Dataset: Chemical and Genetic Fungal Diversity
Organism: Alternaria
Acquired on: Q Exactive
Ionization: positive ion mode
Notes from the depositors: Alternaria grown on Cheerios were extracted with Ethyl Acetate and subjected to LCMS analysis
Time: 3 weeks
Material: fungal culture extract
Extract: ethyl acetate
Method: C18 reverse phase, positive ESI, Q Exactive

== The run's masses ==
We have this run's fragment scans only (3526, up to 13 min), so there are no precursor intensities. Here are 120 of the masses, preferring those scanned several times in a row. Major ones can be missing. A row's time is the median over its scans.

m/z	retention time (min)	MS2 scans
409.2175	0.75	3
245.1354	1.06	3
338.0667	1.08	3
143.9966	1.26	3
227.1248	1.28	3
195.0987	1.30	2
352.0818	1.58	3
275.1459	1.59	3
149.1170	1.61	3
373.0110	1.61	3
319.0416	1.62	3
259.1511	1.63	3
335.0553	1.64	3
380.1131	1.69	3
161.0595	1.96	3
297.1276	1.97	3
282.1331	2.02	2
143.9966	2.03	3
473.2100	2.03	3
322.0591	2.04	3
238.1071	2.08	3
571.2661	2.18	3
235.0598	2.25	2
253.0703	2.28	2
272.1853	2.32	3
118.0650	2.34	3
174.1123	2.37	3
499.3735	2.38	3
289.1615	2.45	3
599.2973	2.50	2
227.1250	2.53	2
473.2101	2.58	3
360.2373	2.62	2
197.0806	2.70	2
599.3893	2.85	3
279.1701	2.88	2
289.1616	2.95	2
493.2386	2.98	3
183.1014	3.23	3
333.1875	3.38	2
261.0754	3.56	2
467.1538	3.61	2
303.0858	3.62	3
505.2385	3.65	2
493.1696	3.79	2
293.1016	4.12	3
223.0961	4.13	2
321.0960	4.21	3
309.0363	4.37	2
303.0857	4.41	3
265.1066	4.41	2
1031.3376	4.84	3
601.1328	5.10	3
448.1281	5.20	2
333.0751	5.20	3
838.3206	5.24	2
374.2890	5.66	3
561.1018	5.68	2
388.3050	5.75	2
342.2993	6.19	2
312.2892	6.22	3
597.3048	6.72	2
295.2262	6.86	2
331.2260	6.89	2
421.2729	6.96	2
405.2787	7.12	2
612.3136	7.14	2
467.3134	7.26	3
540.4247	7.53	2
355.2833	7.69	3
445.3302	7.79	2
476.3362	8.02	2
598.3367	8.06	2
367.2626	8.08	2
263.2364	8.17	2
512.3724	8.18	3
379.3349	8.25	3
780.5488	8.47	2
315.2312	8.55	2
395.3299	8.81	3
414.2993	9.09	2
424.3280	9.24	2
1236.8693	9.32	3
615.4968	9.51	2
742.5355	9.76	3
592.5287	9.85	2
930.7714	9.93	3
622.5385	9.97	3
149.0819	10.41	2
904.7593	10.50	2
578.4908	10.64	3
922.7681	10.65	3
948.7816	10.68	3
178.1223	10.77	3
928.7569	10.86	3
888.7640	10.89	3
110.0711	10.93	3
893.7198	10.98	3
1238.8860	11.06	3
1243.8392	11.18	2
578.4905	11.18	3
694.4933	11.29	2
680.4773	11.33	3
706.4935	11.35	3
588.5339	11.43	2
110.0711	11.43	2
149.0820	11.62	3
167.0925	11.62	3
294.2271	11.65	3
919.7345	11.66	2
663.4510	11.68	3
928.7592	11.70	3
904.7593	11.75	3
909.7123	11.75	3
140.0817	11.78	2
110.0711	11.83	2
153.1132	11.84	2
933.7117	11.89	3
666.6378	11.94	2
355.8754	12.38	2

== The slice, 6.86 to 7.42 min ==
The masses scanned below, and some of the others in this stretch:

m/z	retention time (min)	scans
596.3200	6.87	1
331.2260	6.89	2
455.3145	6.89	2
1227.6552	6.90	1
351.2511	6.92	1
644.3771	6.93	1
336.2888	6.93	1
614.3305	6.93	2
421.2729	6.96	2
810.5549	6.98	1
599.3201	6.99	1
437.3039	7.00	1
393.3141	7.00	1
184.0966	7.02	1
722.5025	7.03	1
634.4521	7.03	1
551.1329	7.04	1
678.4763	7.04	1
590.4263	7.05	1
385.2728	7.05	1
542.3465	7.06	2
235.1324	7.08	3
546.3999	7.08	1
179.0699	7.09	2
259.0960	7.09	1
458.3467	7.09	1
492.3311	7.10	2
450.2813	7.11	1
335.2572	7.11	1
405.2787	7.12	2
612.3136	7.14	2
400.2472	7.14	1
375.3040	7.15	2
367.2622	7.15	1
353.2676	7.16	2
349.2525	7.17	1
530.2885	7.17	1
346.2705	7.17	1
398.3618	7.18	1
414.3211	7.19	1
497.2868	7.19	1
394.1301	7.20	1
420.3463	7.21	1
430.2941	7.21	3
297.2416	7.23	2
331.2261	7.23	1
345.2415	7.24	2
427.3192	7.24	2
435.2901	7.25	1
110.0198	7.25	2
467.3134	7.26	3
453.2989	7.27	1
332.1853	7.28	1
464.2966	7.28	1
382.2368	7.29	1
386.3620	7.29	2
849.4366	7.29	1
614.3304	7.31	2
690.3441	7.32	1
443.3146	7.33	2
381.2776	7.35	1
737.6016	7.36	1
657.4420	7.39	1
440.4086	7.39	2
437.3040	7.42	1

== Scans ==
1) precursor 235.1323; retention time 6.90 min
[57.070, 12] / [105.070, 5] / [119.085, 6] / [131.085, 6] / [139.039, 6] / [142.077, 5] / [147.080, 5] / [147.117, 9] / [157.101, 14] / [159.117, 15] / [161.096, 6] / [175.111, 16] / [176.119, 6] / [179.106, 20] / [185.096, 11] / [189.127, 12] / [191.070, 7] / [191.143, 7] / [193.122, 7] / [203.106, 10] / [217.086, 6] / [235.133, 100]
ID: Ion formula C14H19O3+; adduct and structure open.
Fragment ions:
  235.133: C14H19O3+ precursor
  203.106: C13H15O2+ loss of CH4O
  193.122: C12H17O2+ loss of C2H2O
  191.143: C13H19O+ loss of CO2
  191.070: C11H11O3+ loss of C3H8
  189.127: C13H17O+ loss of CH2O2
  185.096: C13H13O+
  179.106: C11H15O2+ loss of C3H4O
  176.119: C12H16O+•
  175.111: C12H15O+ loss of C2H4O2
  161.096: C11H13O+ loss of C3H6O2
  159.117: C12H15+ loss of C2H4O3
  157.101: C12H13+ loss of C2H6O3
  147.117: C11H15+ loss of C3H4O3
  147.080: C10H11O+ loss of C4H8O2
  142.077: C11H10+•
  139.039: C7H7O3+ loss of C7H12
  131.085: C10H11+
  119.085: C9H11+
  105.070: C8H9+
  57.070: C4H9+

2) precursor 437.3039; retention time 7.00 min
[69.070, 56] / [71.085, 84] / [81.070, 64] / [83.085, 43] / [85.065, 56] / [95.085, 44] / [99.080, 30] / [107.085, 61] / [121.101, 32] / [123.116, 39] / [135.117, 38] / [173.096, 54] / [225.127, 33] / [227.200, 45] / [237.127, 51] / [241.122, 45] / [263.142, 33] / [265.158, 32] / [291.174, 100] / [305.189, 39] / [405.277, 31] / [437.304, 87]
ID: Ion formula C29H41O3+; adduct and structure open. This ion alone may not settle the call.
Fragment ions:
  437.304: C29H41O3+ precursor
  405.277: C28H37O2+ loss of CH4O
  305.189: C22H25O+
  291.174: C21H23O+
  265.158: C19H21O+
  263.142: C19H19O+
  241.122: C16H17O2+
  237.127: C17H17O+
  227.200: C14H27O2+
  225.127: C16H17O+
  173.096: C12H13O+
  135.117: C10H15+
  123.116: C9H15+
  121.101: C9H13+
  107.085: C8H11+
  99.080: C6H11O+
  95.085: C7H11+
  85.065: C5H9O+
  83.085: C6H11+
  81.070: C6H9+
  71.085: C5H11+
  69.070: C5H9+

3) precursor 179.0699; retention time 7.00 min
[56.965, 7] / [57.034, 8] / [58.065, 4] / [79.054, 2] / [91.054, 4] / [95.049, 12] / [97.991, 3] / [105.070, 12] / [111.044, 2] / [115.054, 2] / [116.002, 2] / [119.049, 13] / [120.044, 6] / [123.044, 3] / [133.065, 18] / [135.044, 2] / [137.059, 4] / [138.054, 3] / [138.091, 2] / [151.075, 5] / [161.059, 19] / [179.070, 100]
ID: C10H11O3+; most likely C10H10O3 as [M+H]+. No structure assigned.
Fragment ions:
  179.070: C10H11O3+ precursor
  161.059: C10H9O2+ loss of H2O
  151.075: C9H11O2+ loss of CO
  137.059: C8H9O2+ loss of C2H2O
  135.044: C8H7O2+ loss of C2H4O
  133.065: C9H9O+ loss of CH2O2
  123.044: C7H7O2+ loss of C3H4O
  119.049: C8H7O+ loss of C2H4O2
  115.054: C9H7+ loss of CH2O2 + H2O
  111.044: C6H7O2+ loss of C4H4O
  105.070: C8H9+ loss of C2H2O3
  95.049: C6H7O+ loss of C4H4O2
  91.054: C7H7+ loss of C3H4O3
  79.054: C6H7+
  57.034: C3H5O+

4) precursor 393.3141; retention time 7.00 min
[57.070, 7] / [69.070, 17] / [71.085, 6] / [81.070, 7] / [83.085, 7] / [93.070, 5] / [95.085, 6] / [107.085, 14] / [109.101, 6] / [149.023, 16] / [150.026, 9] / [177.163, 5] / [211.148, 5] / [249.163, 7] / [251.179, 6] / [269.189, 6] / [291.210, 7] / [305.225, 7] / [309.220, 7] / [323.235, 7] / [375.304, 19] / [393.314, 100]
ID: Ion formula C28H41O+; adduct and structure open.
Fragment ions:
  393.314: C28H41O+ precursor
  375.304: C28H39+ loss of H2O
  323.235: C23H31O+ loss of C5H10
  309.220: C22H29O+ loss of C6H12
  305.225: C23H29+ loss of C5H12O
  291.210: C22H27+
  269.189: C19H25O+
  251.179: C19H23+
  249.163: C19H21+
  211.148: C16H19+
  177.163: C13H21+
  109.101: C8H13+
  107.085: C8H11+
  95.085: C7H11+
  93.070: C7H9+
  83.085: C6H11+
  81.070: C6H9+
  71.085: C5H11+
  69.070: C5H9+
  57.070: C4H9+

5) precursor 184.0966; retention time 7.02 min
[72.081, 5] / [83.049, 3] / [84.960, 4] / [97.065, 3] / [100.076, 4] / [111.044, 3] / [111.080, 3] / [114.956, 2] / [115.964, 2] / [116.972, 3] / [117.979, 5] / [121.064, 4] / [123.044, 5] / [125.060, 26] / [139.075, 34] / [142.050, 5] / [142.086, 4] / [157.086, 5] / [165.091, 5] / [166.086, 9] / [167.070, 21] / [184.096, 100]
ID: C9H14NO3+; most likely C9H13NO3 as [M+H]+. No structure assigned.
Fragment ions:
  184.096: C9H14NO3+ precursor
  167.070: C9H11O3+ loss of NH3
  166.086: C9H12NO2+ loss of H2O
  157.086: C8H13O3+ loss of HCN
  142.086: C7H12NO2+ loss of C2H2O
  142.050: C6H8NO3+ loss of C3H6
  139.075: C8H11O2+ loss of CH3NO
  125.060: C7H9O2+ loss of C2H5NO
  123.044: C7H7O2+ loss of C2H7NO
  121.064: C8H9O+ loss of CH5NO2
  111.080: C7H11O+ loss of C2H3NO2
  111.044: C6H7O2+ loss of C3H7NO
  100.076: C5H10NO+ loss of C4H4O2
  97.065: C6H9O+ loss of C3H5NO2
  83.049: C5H7O+
  72.081: C4H10N+
Possible structures for C9H13NO3 [M+H]+ (probability):
  3-Aipta, CC(=O)C1=C(O)C(C(C)C)NC1=O, p=19%
  none of these, p=81%

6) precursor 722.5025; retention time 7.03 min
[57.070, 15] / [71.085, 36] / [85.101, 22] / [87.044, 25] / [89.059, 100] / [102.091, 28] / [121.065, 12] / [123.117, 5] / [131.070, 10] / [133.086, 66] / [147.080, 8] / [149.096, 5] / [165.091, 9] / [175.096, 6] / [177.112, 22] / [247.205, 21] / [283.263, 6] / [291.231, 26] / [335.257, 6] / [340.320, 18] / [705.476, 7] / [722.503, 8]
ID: Ion formula C37H72NO12+; adduct and structure open. Likely class: Phenol ethers.
Fragment ions:
  722.503: C37H72NO12+ precursor
  705.476: C37H69O12+ loss of NH3
  340.320: C21H42NO2+
  335.257: C21H35O3+
  291.231: C19H31O2+
  283.263: C18H35O2+
  247.205: C17H27O+
  177.112: C8H17O4+
  175.096: C8H15O4+
  165.091: C10H13O2+
  149.096: C10H13O+
  147.080: C10H11O+
  133.086: C6H13O3+
  131.070: C6H11O3+
  123.117: C9H15+
  121.065: C8H9O+
  89.059: C4H9O2+
  87.044: C4H7O2+
  85.101: C6H13+
  71.085: C5H11+
  57.070: C4H9+

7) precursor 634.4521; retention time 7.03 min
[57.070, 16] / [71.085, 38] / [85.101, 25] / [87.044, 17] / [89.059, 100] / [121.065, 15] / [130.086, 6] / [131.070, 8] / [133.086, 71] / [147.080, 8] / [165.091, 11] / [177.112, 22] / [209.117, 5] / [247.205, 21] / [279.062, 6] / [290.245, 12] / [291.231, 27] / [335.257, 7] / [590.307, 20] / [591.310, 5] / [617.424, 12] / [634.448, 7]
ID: Ion formula C33H64NO10+; adduct and structure open.
Fragment ions:
  634.448: C33H64NO10+ precursor
  617.424: C33H61O10+ loss of NH3
  335.257: C21H35O3+
  291.231: C19H31O2+
  247.205: C17H27O+
  209.117: C12H17O3+
  177.112: C8H17O4+
  165.091: C10H13O2+
  147.080: C10H11O+
  133.086: C6H13O3+
  131.070: C6H11O3+
  121.065: C8H9O+
  89.059: C4H9O2+
  87.044: C4H7O2+
  85.101: C6H13+
  71.085: C5H11+
  57.070: C4H9+

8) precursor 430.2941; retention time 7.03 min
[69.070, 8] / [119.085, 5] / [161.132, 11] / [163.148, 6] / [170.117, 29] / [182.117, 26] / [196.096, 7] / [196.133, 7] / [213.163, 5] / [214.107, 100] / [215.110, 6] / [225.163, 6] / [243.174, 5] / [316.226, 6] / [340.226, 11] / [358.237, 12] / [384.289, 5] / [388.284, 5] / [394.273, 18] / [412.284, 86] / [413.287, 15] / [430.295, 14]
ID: [M+H]+ of C26H39NO4; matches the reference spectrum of CCC(C)c1c(O)c(C(=O)C2C3C(C)CC(C)CC3C=CC2C2(C)OC2C)c(O)n1C.
Fragment ions:
  430.295: C26H40NO4+ precursor
  412.284: C26H38NO3+ loss of H2O
  394.273: C26H36NO2+ loss of 2 H2O
  388.284: C24H38NO3+ loss of C2H2O
  384.289: C25H38NO2+ loss of CH2O2
  358.237: C22H32NO3+ loss of C4H8O
  340.226: C22H30NO2+ loss of C4H10O2
  316.226: C20H30NO2+
  243.174: C17H23O+
  225.163: C17H21+
  214.107: C10H16NO4+
  213.163: C16H21+
  196.133: C11H18NO2+
  196.096: C10H14NO3+
  182.117: C10H16NO2+
  170.117: C9H16NO2+
  163.148: C12H19+
  161.132: C12H17+
  119.085: C9H11+
  69.070: C5H9+

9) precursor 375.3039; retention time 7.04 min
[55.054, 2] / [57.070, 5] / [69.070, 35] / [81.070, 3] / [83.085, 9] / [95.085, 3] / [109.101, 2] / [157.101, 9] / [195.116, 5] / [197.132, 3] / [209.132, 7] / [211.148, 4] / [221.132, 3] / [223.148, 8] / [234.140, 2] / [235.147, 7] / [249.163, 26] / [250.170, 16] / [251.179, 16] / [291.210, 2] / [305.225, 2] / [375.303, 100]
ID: Ion formula C28H39+; adduct and structure open.
Fragment ions:
  375.303: C28H39+ precursor
  305.225: C23H29+ loss of C5H10
  291.210: C22H27+ loss of C6H12
  251.179: C19H23+
  250.170: C19H22+•
  249.163: C19H21+
  235.147: C18H19+
  223.148: C17H19+
  221.132: C17H17+
  211.148: C16H19+
  209.132: C16H17+
  197.132: C15H17+
  195.116: C15H15+
  157.101: C12H13+
  109.101: C8H13+
  95.085: C7H11+
  83.085: C6H11+
  81.070: C6H9+
  69.070: C5H9+
  57.070: C4H9+
  55.054: C4H7+

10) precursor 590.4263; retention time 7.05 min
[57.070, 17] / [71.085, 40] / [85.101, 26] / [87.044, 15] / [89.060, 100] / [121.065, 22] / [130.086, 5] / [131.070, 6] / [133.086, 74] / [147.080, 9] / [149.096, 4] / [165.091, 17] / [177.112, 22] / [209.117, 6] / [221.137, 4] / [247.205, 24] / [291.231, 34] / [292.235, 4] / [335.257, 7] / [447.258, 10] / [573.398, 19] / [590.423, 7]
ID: Ion formula C31H60NO9+; adduct and structure open. Likely class: Phenol ethers.
Fragment ions:
  590.423: C31H60NO9+ precursor
  573.398: C31H57O9+ loss of NH3
  447.258: C22H39O9+
  291.231: C19H31O2+
  247.205: C17H27O+
  209.117: C12H17O3+
  165.091: C10H13O2+
  147.080: C10H11O+
  131.070: C6H11O3+
  121.065: C8H9O+
  87.044: C4H7O2+
  85.101: C6H13+
  71.085: C5H11+
  57.070: C4H9+

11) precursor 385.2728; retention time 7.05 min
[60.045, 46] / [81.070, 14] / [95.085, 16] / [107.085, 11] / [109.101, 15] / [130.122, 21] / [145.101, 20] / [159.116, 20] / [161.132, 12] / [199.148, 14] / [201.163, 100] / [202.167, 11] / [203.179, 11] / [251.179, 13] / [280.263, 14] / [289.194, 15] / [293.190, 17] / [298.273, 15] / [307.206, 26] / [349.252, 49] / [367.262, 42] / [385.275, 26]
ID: Ion formula C25H37O3+; adduct and structure open.
Fragment ions:
  385.275: C25H37O3+ precursor
  367.262: C25H35O2+ loss of H2O
  349.252: C25H33O+ loss of 2 H2O
  307.206: C22H27O+
  289.194: C22H25+
  251.179: C19H23+
  203.179: C15H23+
  201.163: C15H21+
  199.148: C15H19+
  161.132: C12H17+
  159.116: C12H15+
  145.101: C11H13+
  109.101: C8H13+
  107.085: C8H11+
  95.085: C7H11+
  81.070: C6H9+

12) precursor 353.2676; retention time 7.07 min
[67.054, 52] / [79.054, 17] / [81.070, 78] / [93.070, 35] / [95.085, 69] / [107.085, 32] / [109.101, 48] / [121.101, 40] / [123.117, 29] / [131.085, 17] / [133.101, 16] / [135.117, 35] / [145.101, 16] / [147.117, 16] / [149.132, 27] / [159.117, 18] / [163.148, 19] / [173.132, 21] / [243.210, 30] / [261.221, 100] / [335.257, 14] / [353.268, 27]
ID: Lipid MG 18:3 (C21H36O4, [M+H]+); chains and positions are not fixed.
Fragment ions:
  353.268: C21H37O4+ precursor
  335.257: C21H35O3+ loss of H2O
  261.221: C18H29O+ loss of C3H8O3
  243.210: C18H27+
  173.132: C13H17+
  163.148: C12H19+
  159.117: C12H15+
  149.132: C11H17+
  147.117: C11H15+
  145.101: C11H13+
  135.117: C10H15+
  133.101: C10H13+
  131.085: C10H11+
  123.117: C9H15+
  121.101: C9H13+
  109.101: C8H13+
  107.085: C8H11+
  95.085: C7H11+
  93.070: C7H9+
  81.070: C6H9+
  79.054: C6H7+
  67.054: C5H7+

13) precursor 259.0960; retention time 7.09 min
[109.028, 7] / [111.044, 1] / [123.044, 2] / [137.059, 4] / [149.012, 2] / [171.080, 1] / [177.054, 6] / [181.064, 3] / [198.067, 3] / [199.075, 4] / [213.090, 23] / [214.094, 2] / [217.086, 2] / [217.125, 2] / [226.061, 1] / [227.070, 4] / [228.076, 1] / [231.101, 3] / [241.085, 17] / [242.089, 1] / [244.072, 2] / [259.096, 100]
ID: C15H15O4+; most likely C15H14O4 as [M+H]+. No structure assigned.
Fragment ions:
  259.096: C15H15O4+ precursor
  241.085: C15H13O3+ loss of H2O
  231.101: C14H15O3+ loss of CO
  227.070: C14H11O3+ loss of CH4O
  217.086: C13H13O3+ loss of C2H2O
  213.090: C14H13O2+ loss of CH2O2
  199.075: C13H11O2+ loss of C2H4O2
  198.067: C13H10O2+•
  181.064: C13H9O+ loss of C2H6O3
  177.054: C10H9O3+ loss of C5H6O
  171.080: C12H11O+ loss of C3H4O3
  137.059: C8H9O2+
  123.044: C7H7O2+
  109.028: C6H5O2+

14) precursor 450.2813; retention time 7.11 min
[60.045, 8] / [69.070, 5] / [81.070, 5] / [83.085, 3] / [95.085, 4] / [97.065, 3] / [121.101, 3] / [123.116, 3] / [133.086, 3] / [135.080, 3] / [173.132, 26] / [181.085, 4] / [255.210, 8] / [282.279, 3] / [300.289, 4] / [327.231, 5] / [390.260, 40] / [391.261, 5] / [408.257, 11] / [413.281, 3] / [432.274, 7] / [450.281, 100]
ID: Ion formula probably C23H41NNaO6+. This ion alone may not settle the call.
Fragment ions:
  450.281: C23H41NNaO6+ precursor
  390.260: C21H37NNaO4+ loss of C2H4O2
  327.231: C22H31O2+
  300.289: C18H38NO2+
  282.279: C18H36NO+
  181.085: C10H13O3+
  173.132: C13H17+
  135.080: C9H11O+
  123.116: C9H15+
  121.101: C9H13+
  97.065: C6H9O+
  95.085: C7H11+
  83.085: C6H11+
  81.070: C6H9+
  69.070: C5H9+
  60.045: C2H6NO+

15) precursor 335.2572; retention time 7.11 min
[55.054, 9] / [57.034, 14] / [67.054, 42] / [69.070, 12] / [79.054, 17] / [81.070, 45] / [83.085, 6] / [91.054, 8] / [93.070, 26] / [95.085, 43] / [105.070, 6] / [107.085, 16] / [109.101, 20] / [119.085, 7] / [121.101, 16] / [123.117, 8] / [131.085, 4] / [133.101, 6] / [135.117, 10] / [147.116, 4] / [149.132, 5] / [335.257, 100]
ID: Appears at about the same time as scan 12, and the two masses fit one molecule, C21H36O4, as [M+H]+ there and [M+H-H2O]+ here. So this ion is probably C21H35O3+.
Fragment ions:
  335.257: C21H35O3+ precursor
  149.132: C11H17+
  147.116: C11H15+
  135.117: C10H15+
  133.101: C10H13+
  131.085: C10H11+
  123.117: C9H15+
  121.101: C9H13+
  119.085: C9H11+
  109.101: C8H13+
  107.085: C8H11+
  105.070: C8H9+
  95.085: C7H11+
  93.070: C7H9+
  91.054: C7H7+
  83.085: C6H11+
  81.070: C6H9+
  79.054: C6H7+
  69.070: C5H9+
  67.054: C5H7+
  57.034: C3H5O+
  55.054: C4H7+

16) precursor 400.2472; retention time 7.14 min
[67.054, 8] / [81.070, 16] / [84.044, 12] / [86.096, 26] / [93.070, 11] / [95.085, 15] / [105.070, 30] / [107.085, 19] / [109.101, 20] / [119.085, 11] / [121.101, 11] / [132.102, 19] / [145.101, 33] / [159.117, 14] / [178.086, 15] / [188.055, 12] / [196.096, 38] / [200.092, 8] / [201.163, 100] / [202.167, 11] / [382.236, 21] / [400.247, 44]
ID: Level 3: C24H33NO4 | [M+H]+ | Altersetin or isomer | CC=CC=CC1C=CC2CC(C)CCC2C1(C)C(O)=C1C(=O)C(C(C)O)N=C1O The isomer CC=CC=CC1C=CC2CC(C)CCC2C1(C)C(=O)c1c(O)[nH]c(C(C)O)c1O fits about as well. Compound class: Organoheterocyclic compounds > Pyrrolines.
Fragment ions:
  400.247: C24H34NO4+ precursor
  382.236: C24H32NO3+ loss of H2O
  201.163: C15H21+
  196.096: C10H14NO3+
  178.086: C10H12NO2+
  159.117: C12H15+
  145.101: C11H13+
  121.101: C9H13+
  119.085: C9H11+
  109.101: C8H13+
  107.085: C8H11+
  105.070: C8H9+
  95.085: C7H11+
  93.070: C7H9+
  84.044: C4H6NO+
  81.070: C6H9+

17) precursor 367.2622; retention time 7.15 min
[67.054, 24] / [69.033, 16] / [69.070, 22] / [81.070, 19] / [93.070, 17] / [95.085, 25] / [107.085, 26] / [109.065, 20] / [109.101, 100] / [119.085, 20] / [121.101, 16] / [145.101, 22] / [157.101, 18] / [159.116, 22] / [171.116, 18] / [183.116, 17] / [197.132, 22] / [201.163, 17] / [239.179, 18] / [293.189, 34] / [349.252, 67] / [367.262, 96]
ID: Ion formula C25H35O2+; adduct and structure open. Likely class: Prenol lipids.
Fragment ions:
  367.262: C25H35O2+ precursor
  349.252: C25H33O+ loss of H2O
  293.189: C21H25O+ loss of C4H10O
  239.179: C18H23+
  201.163: C15H21+
  197.132: C15H17+
  183.116: C14H15+
  171.116: C13H15+
  159.116: C12H15+
  157.101: C12H13+
  145.101: C11H13+
  121.101: C9H13+
  119.085: C9H11+
  109.101: C8H13+
  109.065: C7H9O+
  107.085: C8H11+
  95.085: C7H11+
  93.070: C7H9+
  81.070: C6H9+
  69.070: C5H9+
  69.033: C4H5O+
  67.054: C5H7+

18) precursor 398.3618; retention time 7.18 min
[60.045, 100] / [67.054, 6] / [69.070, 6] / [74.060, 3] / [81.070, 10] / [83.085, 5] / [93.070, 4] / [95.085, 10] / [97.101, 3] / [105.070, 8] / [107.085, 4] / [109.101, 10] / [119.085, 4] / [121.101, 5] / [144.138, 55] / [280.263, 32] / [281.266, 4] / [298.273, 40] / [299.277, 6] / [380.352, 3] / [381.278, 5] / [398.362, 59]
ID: Probably Cer 24:1;O2, C24H47NO3, as [M+H]+.
Fragment ions:
  398.362: C24H48NO3+ precursor
  298.273: C18H36NO2+
  280.263: C18H34NO+
  144.138: C8H18NO+
  121.101: C9H13+
  109.101: C8H13+
  107.085: C8H11+
  105.070: C8H9+
  95.085: C7H11+
  93.070: C7H9+
  83.085: C6H11+
  81.070: C6H9+
  69.070: C5H9+
  67.054: C5H7+
  60.045: C2H6NO+

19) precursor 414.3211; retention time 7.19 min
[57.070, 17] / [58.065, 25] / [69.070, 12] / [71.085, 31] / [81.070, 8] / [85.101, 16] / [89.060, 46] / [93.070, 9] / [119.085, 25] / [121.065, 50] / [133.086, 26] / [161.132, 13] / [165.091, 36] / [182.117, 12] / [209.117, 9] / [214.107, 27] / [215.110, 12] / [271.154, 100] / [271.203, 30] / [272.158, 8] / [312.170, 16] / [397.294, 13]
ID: Ion formula C23H44NO5+; adduct and structure open.
Fragment ions:
  397.294: C23H41O5+ loss of NH3
  271.154: C14H23O5+
  214.107: C10H16NO4+
  209.117: C12H17O3+
  182.117: C10H16NO2+
  165.091: C10H13O2+
  161.132: C12H17+
  121.065: C8H9O+
  119.085: C9H11+
  93.070: C7H9+
  85.101: C6H13+
  81.070: C6H9+
  71.085: C5H11+
  69.070: C5H9+
  57.070: C4H9+

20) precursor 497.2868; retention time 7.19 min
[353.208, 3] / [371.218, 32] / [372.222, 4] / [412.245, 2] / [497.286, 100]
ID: C28H42NaO6+; most likely C28H42O6 as [M+Na]+. No structure assigned.
Fragment ions:
  497.286: C28H42NaO6+ precursor
  371.218: C21H32NaO4+
  353.208: C21H30NaO3+

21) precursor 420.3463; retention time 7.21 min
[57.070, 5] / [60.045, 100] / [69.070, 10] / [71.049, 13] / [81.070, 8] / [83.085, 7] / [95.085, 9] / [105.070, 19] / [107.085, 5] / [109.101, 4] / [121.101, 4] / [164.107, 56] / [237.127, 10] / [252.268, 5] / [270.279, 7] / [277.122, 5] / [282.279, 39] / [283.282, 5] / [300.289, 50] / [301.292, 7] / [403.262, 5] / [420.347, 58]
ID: Ion formula probably C26H46NO3+.
Fragment ions:
  420.347: C26H46NO3+ precursor
  300.289: C18H38NO2+
  282.279: C18H36NO+
  270.279: C17H36NO+
  252.268: C17H34N+
  164.107: C10H14NO+
  121.101: C9H13+
  109.101: C8H13+
  107.085: C8H11+
  105.070: C8H9+
  95.085: C7H11+
  83.085: C6H11+
  81.070: C6H9+
  71.049: C4H7O+
  69.070: C5H9+
  60.045: C2H6NO+
  57.070: C4H9+

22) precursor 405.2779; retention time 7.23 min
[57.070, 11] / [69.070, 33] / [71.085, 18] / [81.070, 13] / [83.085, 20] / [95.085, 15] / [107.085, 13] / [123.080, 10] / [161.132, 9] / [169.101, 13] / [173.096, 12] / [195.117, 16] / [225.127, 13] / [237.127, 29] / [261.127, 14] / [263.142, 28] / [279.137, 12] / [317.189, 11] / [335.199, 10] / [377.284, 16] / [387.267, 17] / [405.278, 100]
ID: Ion formula C28H37O2+; adduct and structure open.
Fragment ions:
  405.278: C28H37O2+ precursor
  387.267: C28H35O+ loss of H2O
  377.284: C27H37O+ loss of CO
  335.199: C23H27O2+ loss of C5H10
  317.189: C23H25O+ loss of C5H12O
  279.137: C19H19O2+
  263.142: C19H19O+
  261.127: C19H17O+
  237.127: C17H17O+
  225.127: C16H17O+
  195.117: C15H15+
  173.096: C12H13O+
  169.101: C13H13+
  161.132: C12H17+
  123.080: C8H11O+
  107.085: C8H11+
  95.085: C7H11+
  83.085: C6H11+
  81.070: C6H9+
  71.085: C5H11+
  69.070: C5H9+
  57.070: C4H9+

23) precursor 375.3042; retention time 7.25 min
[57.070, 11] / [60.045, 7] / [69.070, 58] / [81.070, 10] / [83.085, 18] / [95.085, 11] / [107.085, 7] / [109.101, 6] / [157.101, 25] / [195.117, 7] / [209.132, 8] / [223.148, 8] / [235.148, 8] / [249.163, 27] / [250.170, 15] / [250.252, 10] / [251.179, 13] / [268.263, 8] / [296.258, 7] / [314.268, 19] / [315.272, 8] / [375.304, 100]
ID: Ion formula C28H39+; adduct and structure open.
Fragment ions:
  375.304: C28H39+ precursor
  251.179: C19H23+
  250.170: C19H22+•
  249.163: C19H21+
  235.148: C18H19+
  223.148: C17H19+
  209.132: C16H17+
  195.117: C15H15+
  157.101: C12H13+
  109.101: C8H13+
  107.085: C8H11+
  95.085: C7H11+
  83.085: C6H11+
  81.070: C6H9+
  69.070: C5H9+
  57.070: C4H9+

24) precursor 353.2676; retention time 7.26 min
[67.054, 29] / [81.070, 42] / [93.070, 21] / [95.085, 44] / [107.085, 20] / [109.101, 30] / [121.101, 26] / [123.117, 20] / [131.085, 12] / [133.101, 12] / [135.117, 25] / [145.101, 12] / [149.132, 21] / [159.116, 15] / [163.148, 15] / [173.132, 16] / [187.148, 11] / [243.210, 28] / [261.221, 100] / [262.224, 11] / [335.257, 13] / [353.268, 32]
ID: Lipid MG 18:3 (C21H36O4, [M+H]+); chains and positions are not fixed.
Fragment ions:
  353.268: C21H37O4+ precursor
  335.257: C21H35O3+ loss of H2O
  261.221: C18H29O+ loss of C3H8O3
  243.210: C18H27+
  187.148: C14H19+
  173.132: C13H17+
  163.148: C12H19+
  159.116: C12H15+
  149.132: C11H17+
  145.101: C11H13+
  135.117: C10H15+
  133.101: C10H13+
  131.085: C10H11+
  123.117: C9H15+
  121.101: C9H13+
  109.101: C8H13+
  107.085: C8H11+
  95.085: C7H11+
  93.070: C7H9+
  81.070: C6H9+
  67.054: C5H7+

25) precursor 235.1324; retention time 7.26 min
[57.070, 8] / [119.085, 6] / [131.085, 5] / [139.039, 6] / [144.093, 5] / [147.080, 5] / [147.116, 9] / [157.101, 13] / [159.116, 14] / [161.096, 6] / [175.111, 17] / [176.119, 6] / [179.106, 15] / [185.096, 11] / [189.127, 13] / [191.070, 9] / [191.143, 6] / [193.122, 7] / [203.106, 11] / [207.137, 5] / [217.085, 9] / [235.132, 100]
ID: Ion formula C14H19O3+; adduct and structure open. Possibly formed in the source.
Fragment ions:
  235.132: C14H19O3+ precursor
  207.137: C13H19O2+ loss of CO
  203.106: C13H15O2+ loss of CH4O
  193.122: C12H17O2+ loss of C2H2O
  191.143: C13H19O+ loss of CO2
  191.070: C11H11O3+ loss of C3H8
  189.127: C13H17O+ loss of CH2O2
  185.096: C13H13O+
  179.106: C11H15O2+ loss of C3H4O
  176.119: C12H16O+•
  175.111: C12H15O+ loss of C2H4O2
  161.096: C11H13O+ loss of C3H6O2
  159.116: C12H15+ loss of C2H4O3
  157.101: C12H13+ loss of C2H6O3
  147.116: C11H15+ loss of C3H4O3
  147.080: C10H11O+ loss of C4H8O2
  144.093: C11H12+•
  139.039: C7H7O3+ loss of C7H12
  131.085: C10H11+
  119.085: C9H11+
  57.070: C4H9+

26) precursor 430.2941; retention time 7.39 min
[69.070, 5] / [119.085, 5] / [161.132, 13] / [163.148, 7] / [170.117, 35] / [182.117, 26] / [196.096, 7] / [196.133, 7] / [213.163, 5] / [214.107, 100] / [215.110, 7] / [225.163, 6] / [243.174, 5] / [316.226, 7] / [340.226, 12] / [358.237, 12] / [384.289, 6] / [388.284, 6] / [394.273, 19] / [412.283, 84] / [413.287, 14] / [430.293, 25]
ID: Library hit: CCC(C)c1c(O)c(C(=O)C2C3C(C)CC(C)CC3C=CC2C2(C)OC2C)c(O)n1C; C26H39NO4; [M+H]+.
Fragment ions:
  430.293: C26H40NO4+ precursor
  412.283: C26H38NO3+ loss of H2O
  394.273: C26H36NO2+ loss of 2 H2O
  388.284: C24H38NO3+ loss of C2H2O
  384.289: C25H38NO2+ loss of CH2O2
  358.237: C22H32NO3+ loss of C4H8O
  340.226: C22H30NO2+ loss of C4H10O2
  316.226: C20H30NO2+
  243.174: C17H23O+
  225.163: C17H21+
  214.107: C10H16NO4+
  213.163: C16H21+
  196.133: C11H18NO2+
  196.096: C10H14NO3+
  182.117: C10H16NO2+
  170.117: C9H16NO2+
  163.148: C12H19+
  161.132: C12H17+
  119.085: C9H11+
  69.070: C5H9+

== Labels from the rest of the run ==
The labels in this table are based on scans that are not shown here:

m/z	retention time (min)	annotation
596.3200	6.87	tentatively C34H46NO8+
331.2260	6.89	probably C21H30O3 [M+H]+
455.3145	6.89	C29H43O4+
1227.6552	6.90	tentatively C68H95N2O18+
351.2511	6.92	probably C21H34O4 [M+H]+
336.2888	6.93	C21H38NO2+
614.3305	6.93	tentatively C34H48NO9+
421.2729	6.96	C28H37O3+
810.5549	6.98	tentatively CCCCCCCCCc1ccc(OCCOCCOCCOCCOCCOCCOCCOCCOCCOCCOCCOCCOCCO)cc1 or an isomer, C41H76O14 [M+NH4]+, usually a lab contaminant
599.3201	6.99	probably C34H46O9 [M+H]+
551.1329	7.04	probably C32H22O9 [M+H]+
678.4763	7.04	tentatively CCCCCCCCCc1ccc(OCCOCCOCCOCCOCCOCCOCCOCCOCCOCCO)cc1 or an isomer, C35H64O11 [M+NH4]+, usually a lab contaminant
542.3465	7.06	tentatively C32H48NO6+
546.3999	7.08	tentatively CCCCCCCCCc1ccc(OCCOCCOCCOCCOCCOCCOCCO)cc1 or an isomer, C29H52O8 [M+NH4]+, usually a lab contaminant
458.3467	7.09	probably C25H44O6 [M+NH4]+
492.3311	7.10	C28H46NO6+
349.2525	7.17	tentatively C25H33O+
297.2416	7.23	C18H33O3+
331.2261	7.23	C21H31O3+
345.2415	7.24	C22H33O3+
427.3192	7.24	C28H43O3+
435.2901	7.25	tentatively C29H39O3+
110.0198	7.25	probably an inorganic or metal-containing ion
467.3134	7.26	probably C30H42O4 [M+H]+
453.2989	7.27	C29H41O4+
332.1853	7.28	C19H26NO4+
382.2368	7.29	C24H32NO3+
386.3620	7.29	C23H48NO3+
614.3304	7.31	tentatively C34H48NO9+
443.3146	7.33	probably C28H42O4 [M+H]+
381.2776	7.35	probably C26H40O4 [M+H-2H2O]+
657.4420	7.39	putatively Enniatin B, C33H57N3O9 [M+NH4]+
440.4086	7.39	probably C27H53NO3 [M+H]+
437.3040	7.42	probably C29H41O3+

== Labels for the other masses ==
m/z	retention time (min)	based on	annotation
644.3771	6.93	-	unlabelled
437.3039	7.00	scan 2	probably C29H41O3+
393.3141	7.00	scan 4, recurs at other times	C28H41O+ (perhaps background, or a peak's tail)
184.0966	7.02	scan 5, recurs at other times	probably C9H13NO3 [M+H]+ (perhaps background, or a peak's tail)
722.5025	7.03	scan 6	C37H72NO12+
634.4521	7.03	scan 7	C33H64NO10+
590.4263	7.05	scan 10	C31H60NO9+
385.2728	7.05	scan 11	C25H37O3+
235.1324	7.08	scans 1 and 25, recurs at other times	C14H19O3+ (perhaps background, or a peak's tail)
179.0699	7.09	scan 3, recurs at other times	probably C10H10O3 [M+H]+ (perhaps background, or a peak's tail)
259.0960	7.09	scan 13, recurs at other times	probably C15H14O4 [M+H]+ (perhaps background, or a peak's tail)
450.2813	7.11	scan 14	tentatively C23H41NNaO6+
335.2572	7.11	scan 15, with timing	probably [M+H-H2O]+ of the molecule that gives 353.2676 (MG 18:3)
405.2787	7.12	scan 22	C28H37O2+
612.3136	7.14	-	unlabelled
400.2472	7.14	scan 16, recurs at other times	tentatively Altersetin or an isomer, C24H33NO4 [M+H]+ (perhaps background, or a peak's tail)
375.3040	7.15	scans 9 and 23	C28H39+
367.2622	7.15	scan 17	C25H35O2+
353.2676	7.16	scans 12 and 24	MG 18:3, C21H36O4 [M+H]+
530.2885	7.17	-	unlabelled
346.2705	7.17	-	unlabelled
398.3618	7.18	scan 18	likely Cer 24:1;O2, C24H47NO3 [M+H]+
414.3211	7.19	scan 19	C23H44NO5+
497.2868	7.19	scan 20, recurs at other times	probably C28H42O6 [M+Na]+ (perhaps background, or a peak's tail)
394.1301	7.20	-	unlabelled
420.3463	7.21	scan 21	tentatively C26H46NO3+
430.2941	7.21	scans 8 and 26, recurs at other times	putatively CCC(C)c1c(O)c(C(=O)C2C3C(C)CC(C)CC3C=CC2C2(C)OC2C)c(O)n1C, C26H39NO4 [M+H]+ (perhaps background, or a peak's tail)
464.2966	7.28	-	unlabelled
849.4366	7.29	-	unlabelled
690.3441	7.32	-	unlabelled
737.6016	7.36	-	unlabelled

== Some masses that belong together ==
- At 7.16 min, 2 masses probably come from one molecule, MG 18:3 (C21H36O4): 353.2676 [M+H]+ and 335.2572 [M+H-H2O]+.